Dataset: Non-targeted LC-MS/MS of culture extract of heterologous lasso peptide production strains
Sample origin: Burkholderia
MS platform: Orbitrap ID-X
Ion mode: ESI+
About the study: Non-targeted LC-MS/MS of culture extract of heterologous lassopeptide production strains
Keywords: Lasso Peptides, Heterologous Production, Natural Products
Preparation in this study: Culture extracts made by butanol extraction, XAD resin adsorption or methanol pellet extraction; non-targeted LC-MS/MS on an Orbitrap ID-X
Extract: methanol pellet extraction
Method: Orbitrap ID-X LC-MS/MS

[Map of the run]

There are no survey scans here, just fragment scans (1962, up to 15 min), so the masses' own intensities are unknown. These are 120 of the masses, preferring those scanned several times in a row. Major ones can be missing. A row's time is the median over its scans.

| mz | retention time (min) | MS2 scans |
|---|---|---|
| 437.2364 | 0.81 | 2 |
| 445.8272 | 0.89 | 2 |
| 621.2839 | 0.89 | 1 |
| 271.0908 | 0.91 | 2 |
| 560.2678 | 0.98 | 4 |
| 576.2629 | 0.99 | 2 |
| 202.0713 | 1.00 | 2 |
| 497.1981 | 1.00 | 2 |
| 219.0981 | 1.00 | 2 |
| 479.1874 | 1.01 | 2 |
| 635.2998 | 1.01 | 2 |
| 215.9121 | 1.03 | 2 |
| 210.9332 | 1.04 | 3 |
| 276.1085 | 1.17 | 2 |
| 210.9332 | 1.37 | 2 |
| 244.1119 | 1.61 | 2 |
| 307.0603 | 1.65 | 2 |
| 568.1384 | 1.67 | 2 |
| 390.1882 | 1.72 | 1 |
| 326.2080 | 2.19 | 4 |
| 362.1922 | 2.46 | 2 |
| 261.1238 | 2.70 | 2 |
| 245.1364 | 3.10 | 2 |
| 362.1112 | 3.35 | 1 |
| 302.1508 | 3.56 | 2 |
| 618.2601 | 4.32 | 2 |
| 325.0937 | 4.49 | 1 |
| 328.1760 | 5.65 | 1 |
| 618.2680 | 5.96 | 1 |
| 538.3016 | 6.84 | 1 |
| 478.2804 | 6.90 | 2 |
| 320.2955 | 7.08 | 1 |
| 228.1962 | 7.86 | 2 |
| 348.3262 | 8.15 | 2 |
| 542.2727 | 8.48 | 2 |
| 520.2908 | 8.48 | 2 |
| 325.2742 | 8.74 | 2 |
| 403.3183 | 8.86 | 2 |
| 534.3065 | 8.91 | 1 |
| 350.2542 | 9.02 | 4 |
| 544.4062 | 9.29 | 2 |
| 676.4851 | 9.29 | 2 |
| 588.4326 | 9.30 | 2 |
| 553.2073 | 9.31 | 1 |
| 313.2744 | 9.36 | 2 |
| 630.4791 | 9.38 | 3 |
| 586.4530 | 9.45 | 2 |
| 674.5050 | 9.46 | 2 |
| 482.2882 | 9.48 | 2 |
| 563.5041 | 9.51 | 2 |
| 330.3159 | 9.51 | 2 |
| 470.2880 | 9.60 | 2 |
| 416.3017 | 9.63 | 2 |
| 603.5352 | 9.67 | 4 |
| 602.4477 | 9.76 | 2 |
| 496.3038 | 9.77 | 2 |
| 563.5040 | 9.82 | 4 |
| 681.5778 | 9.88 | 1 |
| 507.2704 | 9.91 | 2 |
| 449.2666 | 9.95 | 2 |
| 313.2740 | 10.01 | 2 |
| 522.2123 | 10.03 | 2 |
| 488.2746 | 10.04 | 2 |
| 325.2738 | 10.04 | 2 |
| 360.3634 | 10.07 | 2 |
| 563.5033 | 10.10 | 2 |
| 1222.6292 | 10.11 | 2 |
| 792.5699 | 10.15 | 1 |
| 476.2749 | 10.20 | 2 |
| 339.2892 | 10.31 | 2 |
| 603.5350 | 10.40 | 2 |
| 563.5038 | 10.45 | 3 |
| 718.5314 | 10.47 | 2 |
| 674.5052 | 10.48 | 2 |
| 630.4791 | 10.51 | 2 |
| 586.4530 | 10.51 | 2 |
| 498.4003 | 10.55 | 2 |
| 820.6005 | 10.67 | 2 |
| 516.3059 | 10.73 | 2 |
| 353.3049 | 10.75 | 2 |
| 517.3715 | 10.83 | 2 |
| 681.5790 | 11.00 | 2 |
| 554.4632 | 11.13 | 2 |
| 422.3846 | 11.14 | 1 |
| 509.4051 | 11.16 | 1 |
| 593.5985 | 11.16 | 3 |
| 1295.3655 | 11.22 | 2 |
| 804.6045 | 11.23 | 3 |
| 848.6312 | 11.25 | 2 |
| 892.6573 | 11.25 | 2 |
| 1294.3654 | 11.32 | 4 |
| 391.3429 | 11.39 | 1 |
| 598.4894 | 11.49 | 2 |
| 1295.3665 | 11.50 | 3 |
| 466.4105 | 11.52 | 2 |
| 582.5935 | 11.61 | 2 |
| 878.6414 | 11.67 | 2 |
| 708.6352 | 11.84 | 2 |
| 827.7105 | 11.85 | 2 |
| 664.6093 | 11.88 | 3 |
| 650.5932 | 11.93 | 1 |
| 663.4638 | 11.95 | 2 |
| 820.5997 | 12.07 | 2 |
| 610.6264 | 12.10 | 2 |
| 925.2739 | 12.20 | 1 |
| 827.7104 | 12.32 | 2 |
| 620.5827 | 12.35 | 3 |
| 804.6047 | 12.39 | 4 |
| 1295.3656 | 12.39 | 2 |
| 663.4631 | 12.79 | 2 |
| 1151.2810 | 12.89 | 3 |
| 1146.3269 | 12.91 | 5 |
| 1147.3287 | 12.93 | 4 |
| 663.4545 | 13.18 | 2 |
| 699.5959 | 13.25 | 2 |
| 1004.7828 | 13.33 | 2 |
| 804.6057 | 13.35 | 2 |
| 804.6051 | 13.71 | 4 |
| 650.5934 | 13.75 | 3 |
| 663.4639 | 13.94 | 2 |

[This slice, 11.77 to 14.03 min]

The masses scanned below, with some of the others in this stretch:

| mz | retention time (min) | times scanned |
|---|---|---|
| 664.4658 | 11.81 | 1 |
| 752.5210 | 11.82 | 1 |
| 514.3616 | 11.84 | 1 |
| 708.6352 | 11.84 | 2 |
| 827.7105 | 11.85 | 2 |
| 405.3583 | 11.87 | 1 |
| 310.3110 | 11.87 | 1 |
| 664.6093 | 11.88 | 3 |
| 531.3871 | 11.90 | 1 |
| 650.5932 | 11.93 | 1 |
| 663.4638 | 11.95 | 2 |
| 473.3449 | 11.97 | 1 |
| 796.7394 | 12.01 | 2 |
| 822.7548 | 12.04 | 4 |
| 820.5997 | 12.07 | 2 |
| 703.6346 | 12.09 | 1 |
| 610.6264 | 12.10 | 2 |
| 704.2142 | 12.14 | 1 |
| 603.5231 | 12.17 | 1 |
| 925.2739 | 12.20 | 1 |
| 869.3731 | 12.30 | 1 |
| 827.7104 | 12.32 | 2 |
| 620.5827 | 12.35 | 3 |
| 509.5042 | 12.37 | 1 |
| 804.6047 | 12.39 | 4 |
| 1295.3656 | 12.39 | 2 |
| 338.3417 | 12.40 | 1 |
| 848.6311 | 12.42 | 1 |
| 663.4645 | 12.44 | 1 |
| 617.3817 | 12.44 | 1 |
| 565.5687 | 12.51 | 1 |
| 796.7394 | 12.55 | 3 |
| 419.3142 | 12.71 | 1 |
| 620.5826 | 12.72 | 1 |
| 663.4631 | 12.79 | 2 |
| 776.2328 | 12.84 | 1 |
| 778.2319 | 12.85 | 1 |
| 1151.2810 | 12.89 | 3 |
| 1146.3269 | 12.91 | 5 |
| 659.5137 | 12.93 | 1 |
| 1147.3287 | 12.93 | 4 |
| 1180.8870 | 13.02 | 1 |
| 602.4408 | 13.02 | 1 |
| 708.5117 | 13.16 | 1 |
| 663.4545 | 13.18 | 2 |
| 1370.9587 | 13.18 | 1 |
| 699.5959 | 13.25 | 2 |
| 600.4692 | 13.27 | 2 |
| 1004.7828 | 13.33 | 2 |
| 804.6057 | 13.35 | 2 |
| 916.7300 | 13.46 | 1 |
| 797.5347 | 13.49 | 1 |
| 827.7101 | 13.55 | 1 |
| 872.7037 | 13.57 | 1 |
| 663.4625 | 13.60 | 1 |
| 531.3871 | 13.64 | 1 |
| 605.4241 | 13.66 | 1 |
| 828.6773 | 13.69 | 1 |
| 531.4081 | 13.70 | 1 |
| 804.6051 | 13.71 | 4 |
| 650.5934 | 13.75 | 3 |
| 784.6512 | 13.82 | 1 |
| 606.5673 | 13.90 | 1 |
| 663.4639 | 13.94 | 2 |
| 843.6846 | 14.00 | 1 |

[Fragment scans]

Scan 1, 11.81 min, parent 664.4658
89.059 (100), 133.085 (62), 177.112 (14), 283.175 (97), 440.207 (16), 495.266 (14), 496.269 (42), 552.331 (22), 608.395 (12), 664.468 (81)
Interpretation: By mass alone: 89.059 C4H9O2+. Often a marker: 89.059 (polyethylene glycol unit); isomers are possible. Formula candidates: C34H66NO11+ 0.11. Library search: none.

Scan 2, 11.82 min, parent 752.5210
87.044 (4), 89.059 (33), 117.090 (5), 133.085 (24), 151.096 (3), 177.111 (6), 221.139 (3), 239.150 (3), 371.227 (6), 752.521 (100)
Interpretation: By mass alone: 89.059 C4H9O2+, 87.044 C4H7O2+. Often a marker: 89.059 (polyethylene glycol unit); isomers are possible. No confident formula. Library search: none.

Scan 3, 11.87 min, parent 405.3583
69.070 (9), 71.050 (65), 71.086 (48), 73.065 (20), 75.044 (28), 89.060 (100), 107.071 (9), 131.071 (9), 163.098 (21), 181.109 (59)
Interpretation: Tentatively 1-(1-methoxy-3-octoxypropan-2-yl)oxy-3-octoxypropan-2-ol, CCCCCCCCOCC(O)COC(COC)COCCCCCCCC or a related isomer (C23H48O5, [M+H]+). (p = 0.51).
Peaks:
- 131.071 = C6H11O3+
- 107.071 = C4H11O3+
- 75.044 = C3H7O2+
- 73.065 = C4H9O+
- 71.086 = C5H11+
- 71.050 = C4H7O+
- 69.070 = C5H9+

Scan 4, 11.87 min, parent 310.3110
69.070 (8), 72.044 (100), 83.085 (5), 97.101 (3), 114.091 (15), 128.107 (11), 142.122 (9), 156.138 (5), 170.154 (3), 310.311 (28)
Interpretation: Ion formula C20H40NO+; adduct and structure open. Possibly formed in the source. (p = 1.00).
Peaks:
- 310.311 = C20H40NO+ (precursor)
- 156.138 = C9H18NO+ (loss of C11H22)
- 142.122 = C8H16NO+ (loss of C12H24)
- 128.107 = C7H14NO+ (loss of C13H26)
- 114.091 = C6H12NO+ (loss of C14H28)
- 83.085 = C6H11+
- 72.044 = C3H6NO+
- 69.070 = C5H9+

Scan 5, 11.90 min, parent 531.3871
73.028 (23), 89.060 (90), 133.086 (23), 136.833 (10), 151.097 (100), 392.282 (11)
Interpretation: C27H56NaO8+; most likely C27H56O8 as [M+Na]+. No structure assigned. (p = 0.92). Class: Organooxygen compounds. Another ion of the same compound would help confirm this.
Peaks:
- 151.097 = C6H15O4+
- 73.028 = C3H5O2+

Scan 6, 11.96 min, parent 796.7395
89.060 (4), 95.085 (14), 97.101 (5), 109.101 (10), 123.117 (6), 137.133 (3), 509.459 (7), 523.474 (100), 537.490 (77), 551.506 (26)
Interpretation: triacylglycerol; TG 46:0; C49H94O6; [M+NH4]+.
Peaks:
- 123.117 = C9H15+
- 109.101 = C8H13+
- 97.101 = C7H13+
- 95.085 = C7H11+

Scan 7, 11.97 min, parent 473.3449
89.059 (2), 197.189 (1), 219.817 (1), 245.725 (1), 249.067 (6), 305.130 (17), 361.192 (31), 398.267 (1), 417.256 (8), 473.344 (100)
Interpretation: Ion formula probably C24H50NaO7+. Another ion of the same compound would help confirm this.

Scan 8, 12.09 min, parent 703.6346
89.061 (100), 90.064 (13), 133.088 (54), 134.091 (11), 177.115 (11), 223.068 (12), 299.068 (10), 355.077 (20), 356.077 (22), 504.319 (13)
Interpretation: Ion formula probably C42H84N2NaO4+. Another ion of the same compound would help confirm this.

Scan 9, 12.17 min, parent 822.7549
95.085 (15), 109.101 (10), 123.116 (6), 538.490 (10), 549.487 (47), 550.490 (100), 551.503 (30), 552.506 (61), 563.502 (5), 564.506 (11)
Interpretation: [M+NH4]+ of TG 48:1, C51H96O6 (rule-based lipid annotation).
Peaks:
- 563.502 = C36H67O4+
- 551.503 = C35H67O4+
- 549.487 = C35H65O4+
- 123.116 = C9H15+
- 109.101 = C8H13+
- 95.085 = C7H11+

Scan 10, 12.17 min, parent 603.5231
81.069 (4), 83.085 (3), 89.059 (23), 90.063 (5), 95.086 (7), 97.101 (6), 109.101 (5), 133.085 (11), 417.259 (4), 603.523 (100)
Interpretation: By mass alone: 109.101 C8H13+, 97.101 C7H13+, 95.086 C7H11+, 89.059 C4H9O2+, 83.085 C6H11+, 81.069 C6H9+. Often a marker: 89.059 (polyethylene glycol unit); isomers are possible. No confident formula. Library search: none.

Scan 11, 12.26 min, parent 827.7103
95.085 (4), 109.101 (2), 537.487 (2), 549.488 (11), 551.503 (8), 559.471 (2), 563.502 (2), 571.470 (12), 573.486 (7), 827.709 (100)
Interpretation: Ion formula probably C51H96NaO6+.
Peaks:
- 827.709 = C51H96NaO6+ (precursor)
- 571.470 = C35H64NaO4+
- 551.503 = C35H67O4+
- 549.488 = C35H65O4+
- 537.487 = C34H65O4+
- 109.101 = C8H13+
- 95.085 = C7H11+

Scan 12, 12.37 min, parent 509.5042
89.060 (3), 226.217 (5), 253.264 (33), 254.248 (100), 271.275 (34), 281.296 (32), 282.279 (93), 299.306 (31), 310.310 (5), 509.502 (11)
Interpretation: C32H65N2O2+; most likely C32H64N2O2 as [M+H]+. No structure assigned. (p = 0.93).
Chance of each structure for C32H64N2O2 [M+H]+:
- N-[2-(tetradecanoylamino)ethyl]hexadecanamide, CCCCCCCCCCCCCCCC(=O)NCCNC(=O)CCCCCCCCCCCCC (50%)
- other (50%)
Peaks:
- 509.502 = C32H65N2O2+ (precursor)
- 310.310 = C20H40NO+ (loss of C12H25NO)
- 299.306 = C18H39N2O+
- 282.279 = C18H36NO+
- 281.296 = C18H37N2+
- 271.275 = C16H35N2O+
- 254.248 = C16H32NO+
- 253.264 = C16H33N2+
- 226.217 = C14H28NO+

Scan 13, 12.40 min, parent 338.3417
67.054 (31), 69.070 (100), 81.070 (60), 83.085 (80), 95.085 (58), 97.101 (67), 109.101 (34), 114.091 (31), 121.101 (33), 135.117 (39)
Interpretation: Lipid FA 22:1 amide (C22H43NO, [M+H]+), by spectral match.
Peaks:
- 135.117 = C10H15+
- 121.101 = C9H13+
- 114.091 = C6H12NO+
- 109.101 = C8H13+
- 97.101 = C7H13+
- 95.085 = C7H11+
- 83.085 = C6H11+
- 81.070 = C6H9+
- 69.070 = C5H9+
- 67.054 = C5H7+

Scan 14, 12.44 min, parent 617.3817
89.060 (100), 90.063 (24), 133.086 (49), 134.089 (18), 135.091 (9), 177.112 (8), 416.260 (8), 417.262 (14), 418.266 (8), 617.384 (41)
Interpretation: By mass alone: 135.091 C8H11N2+, 89.060 C4H9O2+. Often a marker: 89.060 (polyethylene glycol unit); isomers are possible. No confident formula. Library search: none.

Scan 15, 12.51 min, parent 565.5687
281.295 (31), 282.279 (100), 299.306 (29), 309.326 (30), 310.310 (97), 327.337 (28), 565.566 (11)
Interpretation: Likely N-[2-(hexadecanoylamino)ethyl]octadecanamide, CCCCCCCCCCCCCCCCCC(=O)NCCNC(=O)CCCCCCCCCCCCCCC or a close isomer (C36H72N2O2, [M+H]+). (p = 0.73).
Peaks:
- 565.566 = C36H73N2O2+ (precursor)
- 327.337 = C20H43N2O+
- 310.310 = C20H40NO+
- 309.326 = C20H41N2+
- 299.306 = C18H39N2O+
- 282.279 = C18H36NO+
- 281.295 = C18H37N2+

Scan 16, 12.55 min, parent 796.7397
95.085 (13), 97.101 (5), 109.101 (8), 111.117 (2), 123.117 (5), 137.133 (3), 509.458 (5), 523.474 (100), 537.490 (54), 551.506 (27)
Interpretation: triacylglycerol; TG 46:0; C49H94O6; [M+NH4]+. Sum composition; the individual chains are not resolved.
Peaks:
- 537.490 = C34H65O4+
- 509.458 = C32H61O4+
- 123.117 = C9H15+
- 109.101 = C8H13+
- 97.101 = C7H13+
- 95.085 = C7H11+

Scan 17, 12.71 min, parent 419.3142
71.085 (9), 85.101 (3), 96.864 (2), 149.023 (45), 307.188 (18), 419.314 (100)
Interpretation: Ion formula C24H44NaO4+; adduct and structure open.

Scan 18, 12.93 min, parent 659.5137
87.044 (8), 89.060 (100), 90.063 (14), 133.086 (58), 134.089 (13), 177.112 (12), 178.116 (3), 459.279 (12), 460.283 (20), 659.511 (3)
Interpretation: Ion formula probably C33H72NO11+. What was isolated is the M+1 isotope of that ion. (p = 0.82)

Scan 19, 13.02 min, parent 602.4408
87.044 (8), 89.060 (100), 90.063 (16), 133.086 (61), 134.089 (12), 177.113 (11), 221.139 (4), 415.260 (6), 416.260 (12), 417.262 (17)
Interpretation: By mass alone: 89.060 C4H9O2+, 87.044 C4H7O2+. Often a marker: 89.060 (polyethylene glycol unit); isomers are possible. No confident formula. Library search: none.

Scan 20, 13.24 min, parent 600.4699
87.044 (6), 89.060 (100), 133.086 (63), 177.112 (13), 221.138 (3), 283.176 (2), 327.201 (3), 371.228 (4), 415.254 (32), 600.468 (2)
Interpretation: Likely Polidocanol, CCCCCCCCCCCCOCCOCCOCCOCCOCCOCCOCCOCCOCCO or a close isomer (C30H62O10, [M+NH4]+). (p = 0.86).
Peaks:
- 600.468 = C30H66NO10+ (precursor)
- 415.254 = C18H39O10+ (loss of C12H27N)
- 177.112 = C8H17O4+
- 89.060 = C4H9O2+
- 87.044 = C4H7O2+

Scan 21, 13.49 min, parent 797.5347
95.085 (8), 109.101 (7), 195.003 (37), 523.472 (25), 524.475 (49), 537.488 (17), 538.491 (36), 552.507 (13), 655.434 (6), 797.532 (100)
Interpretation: By mass alone: 109.101 C8H13+, 95.085 C7H11+. No confident formula. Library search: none.

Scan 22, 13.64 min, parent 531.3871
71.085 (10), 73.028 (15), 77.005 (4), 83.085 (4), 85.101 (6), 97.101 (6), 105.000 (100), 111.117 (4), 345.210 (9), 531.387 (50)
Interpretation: Ion formula C27H56NaO8+; adduct and structure open. Another ion of the same compound would help confirm this. Much of the strong signal is not assigned to this ion.

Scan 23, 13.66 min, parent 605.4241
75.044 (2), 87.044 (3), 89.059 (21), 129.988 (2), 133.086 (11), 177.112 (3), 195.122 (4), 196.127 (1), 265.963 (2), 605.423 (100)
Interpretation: Likely Polidocanol, CCCCCCCCCCCCOCCOCCOCCOCCOCCOCCOCCOCCOCCO or a close isomer (C30H62O10, [M+Na]+). Another ion of the same compound would help confirm this. (p = 0.80).
Peaks:
- 605.423 = C30H62NaO10+ (precursor)
- 195.122 = C8H19O5+
- 177.112 = C8H17O4+
- 89.059 = C4H9O2+
- 87.044 = C4H7O2+
- 75.044 = C3H7O2+

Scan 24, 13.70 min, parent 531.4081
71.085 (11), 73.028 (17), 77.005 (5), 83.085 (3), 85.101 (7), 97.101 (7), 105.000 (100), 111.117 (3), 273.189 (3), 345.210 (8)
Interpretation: C30H58O5S, [M+H]+: CCCCCCCCCCCCOC(=O)CCSCCC(=O)OCCCCCCC(O)CCCCC or an isomer (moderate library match). Chain, branch and double-bond positions are not determined.
Peaks:
- 345.210 = C18H33O4S+ (loss of C12H26O)
- 273.189 = C15H29O2S+
- 111.117 = C8H15+
- 105.000 = C3H5O2S+
- 97.101 = C7H13+
- 85.101 = C6H13+
- 83.085 = C6H11+
- 77.005 = C2H5OS+
- 73.028 = C3H5O2+
- 71.085 = C5H11+

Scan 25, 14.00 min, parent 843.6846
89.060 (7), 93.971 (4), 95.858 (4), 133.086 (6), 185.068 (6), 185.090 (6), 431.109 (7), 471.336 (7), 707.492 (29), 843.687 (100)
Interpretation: By mass alone: 89.060 C4H9O2+. Often a marker: 89.060 (polyethylene glycol unit); isomers are possible. No confident formula. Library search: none.

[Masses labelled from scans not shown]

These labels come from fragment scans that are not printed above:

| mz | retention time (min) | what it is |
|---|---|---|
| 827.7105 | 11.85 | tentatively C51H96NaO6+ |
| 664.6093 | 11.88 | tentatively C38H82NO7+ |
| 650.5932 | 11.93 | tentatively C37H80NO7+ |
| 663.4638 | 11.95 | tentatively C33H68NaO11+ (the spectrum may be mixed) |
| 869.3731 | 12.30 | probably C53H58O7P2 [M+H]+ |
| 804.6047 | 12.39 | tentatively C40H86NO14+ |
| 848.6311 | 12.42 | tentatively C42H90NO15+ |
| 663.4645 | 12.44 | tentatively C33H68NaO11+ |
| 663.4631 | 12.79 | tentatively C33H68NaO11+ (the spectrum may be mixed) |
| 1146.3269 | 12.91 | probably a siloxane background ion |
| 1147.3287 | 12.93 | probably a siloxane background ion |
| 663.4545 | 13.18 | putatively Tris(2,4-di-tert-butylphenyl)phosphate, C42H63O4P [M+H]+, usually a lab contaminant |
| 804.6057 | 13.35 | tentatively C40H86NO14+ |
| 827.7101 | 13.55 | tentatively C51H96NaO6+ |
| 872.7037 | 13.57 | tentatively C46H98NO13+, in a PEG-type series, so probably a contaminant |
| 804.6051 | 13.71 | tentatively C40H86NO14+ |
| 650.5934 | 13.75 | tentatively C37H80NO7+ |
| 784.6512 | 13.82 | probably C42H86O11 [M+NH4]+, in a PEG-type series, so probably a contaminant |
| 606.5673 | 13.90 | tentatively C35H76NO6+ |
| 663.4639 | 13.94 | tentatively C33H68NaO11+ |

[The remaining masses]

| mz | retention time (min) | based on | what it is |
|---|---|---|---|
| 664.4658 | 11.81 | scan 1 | unknown |
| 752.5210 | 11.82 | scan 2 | unknown |
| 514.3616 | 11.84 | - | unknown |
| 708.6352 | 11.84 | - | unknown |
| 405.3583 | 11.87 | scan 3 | tentatively 1-(1-methoxy-3-octoxypropan-2-yl)oxy-3-octoxypropan-2-ol or an isomer, C23H48O5 [M+H]+ |
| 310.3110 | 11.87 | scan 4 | C20H40NO+ |
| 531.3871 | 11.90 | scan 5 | probably C27H56O8 [M+Na]+ |
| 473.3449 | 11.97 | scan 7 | tentatively C24H50NaO7+ |
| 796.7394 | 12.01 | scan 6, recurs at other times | TG 46:0, C49H94O6 [M+NH4]+ (perhaps background, or a peak's tail) |
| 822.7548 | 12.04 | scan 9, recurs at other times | TG 48:1, C51H96O6 [M+NH4]+ (perhaps background, or a peak's tail) |
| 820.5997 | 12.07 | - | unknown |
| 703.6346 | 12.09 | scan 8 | tentatively C42H84N2NaO4+ |
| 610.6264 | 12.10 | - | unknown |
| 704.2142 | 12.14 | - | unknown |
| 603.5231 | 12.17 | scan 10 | unknown |
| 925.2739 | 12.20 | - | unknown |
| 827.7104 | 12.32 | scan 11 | tentatively C51H96NaO6+ |
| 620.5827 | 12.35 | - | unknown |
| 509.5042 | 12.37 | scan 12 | probably C32H64N2O2 [M+H]+ |
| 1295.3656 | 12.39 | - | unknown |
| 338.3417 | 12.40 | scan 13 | putatively FA 22:1 amide, C22H43NO [M+H]+, usually a lab contaminant |
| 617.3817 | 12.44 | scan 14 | unknown |
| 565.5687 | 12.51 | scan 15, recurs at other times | likely N-[2-(hexadecanoylamino)ethyl]octadecanamide or an isomer, C36H72N2O2 [M+H]+, usually a lab contaminant (perhaps background, or a peak's tail) |
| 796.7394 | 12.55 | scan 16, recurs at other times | TG 46:0, C49H94O6 [M+NH4]+ (perhaps background, or a peak's tail) |
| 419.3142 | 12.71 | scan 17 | probably C24H44NaO4+ |
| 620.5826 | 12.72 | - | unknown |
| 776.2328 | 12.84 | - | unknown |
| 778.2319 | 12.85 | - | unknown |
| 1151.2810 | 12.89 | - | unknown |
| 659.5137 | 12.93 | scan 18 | perhaps an isotope peak of C33H72NO11+ |
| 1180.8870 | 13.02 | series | likely a PEG-type polymer or detergent, in a series 44.026 Da apart in neutral mass |
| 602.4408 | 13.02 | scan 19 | unknown |
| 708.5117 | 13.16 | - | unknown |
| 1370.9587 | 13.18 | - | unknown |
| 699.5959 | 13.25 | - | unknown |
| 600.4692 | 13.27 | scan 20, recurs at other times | likely Polidocanol or an isomer, C30H62O10 [M+NH4]+, usually a lab contaminant (perhaps background, or a peak's tail) |
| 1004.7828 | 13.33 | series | likely a PEG-type polymer or detergent, in a series 44.026 Da apart in neutral mass |
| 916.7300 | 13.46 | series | likely a PEG-type polymer or detergent, in a series 44.026 Da apart in neutral mass |
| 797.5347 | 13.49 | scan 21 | unknown |
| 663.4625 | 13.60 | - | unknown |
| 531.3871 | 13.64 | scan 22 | probably C27H56NaO8+ (the spectrum may be mixed) |
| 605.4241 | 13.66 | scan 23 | likely Polidocanol or an isomer, C30H62O10 [M+Na]+, usually a lab contaminant |
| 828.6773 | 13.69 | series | likely a PEG-type polymer or detergent, in a series 44.026 Da apart in neutral mass |
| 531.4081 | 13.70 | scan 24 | tentatively CCCCCCCCCCCCOC(=O)CCSCCC(=O)OCCCCCCC(O)CCCCC or an isomer, C30H58O5S [M+H]+, usually a lab contaminant |
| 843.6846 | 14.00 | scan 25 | unknown |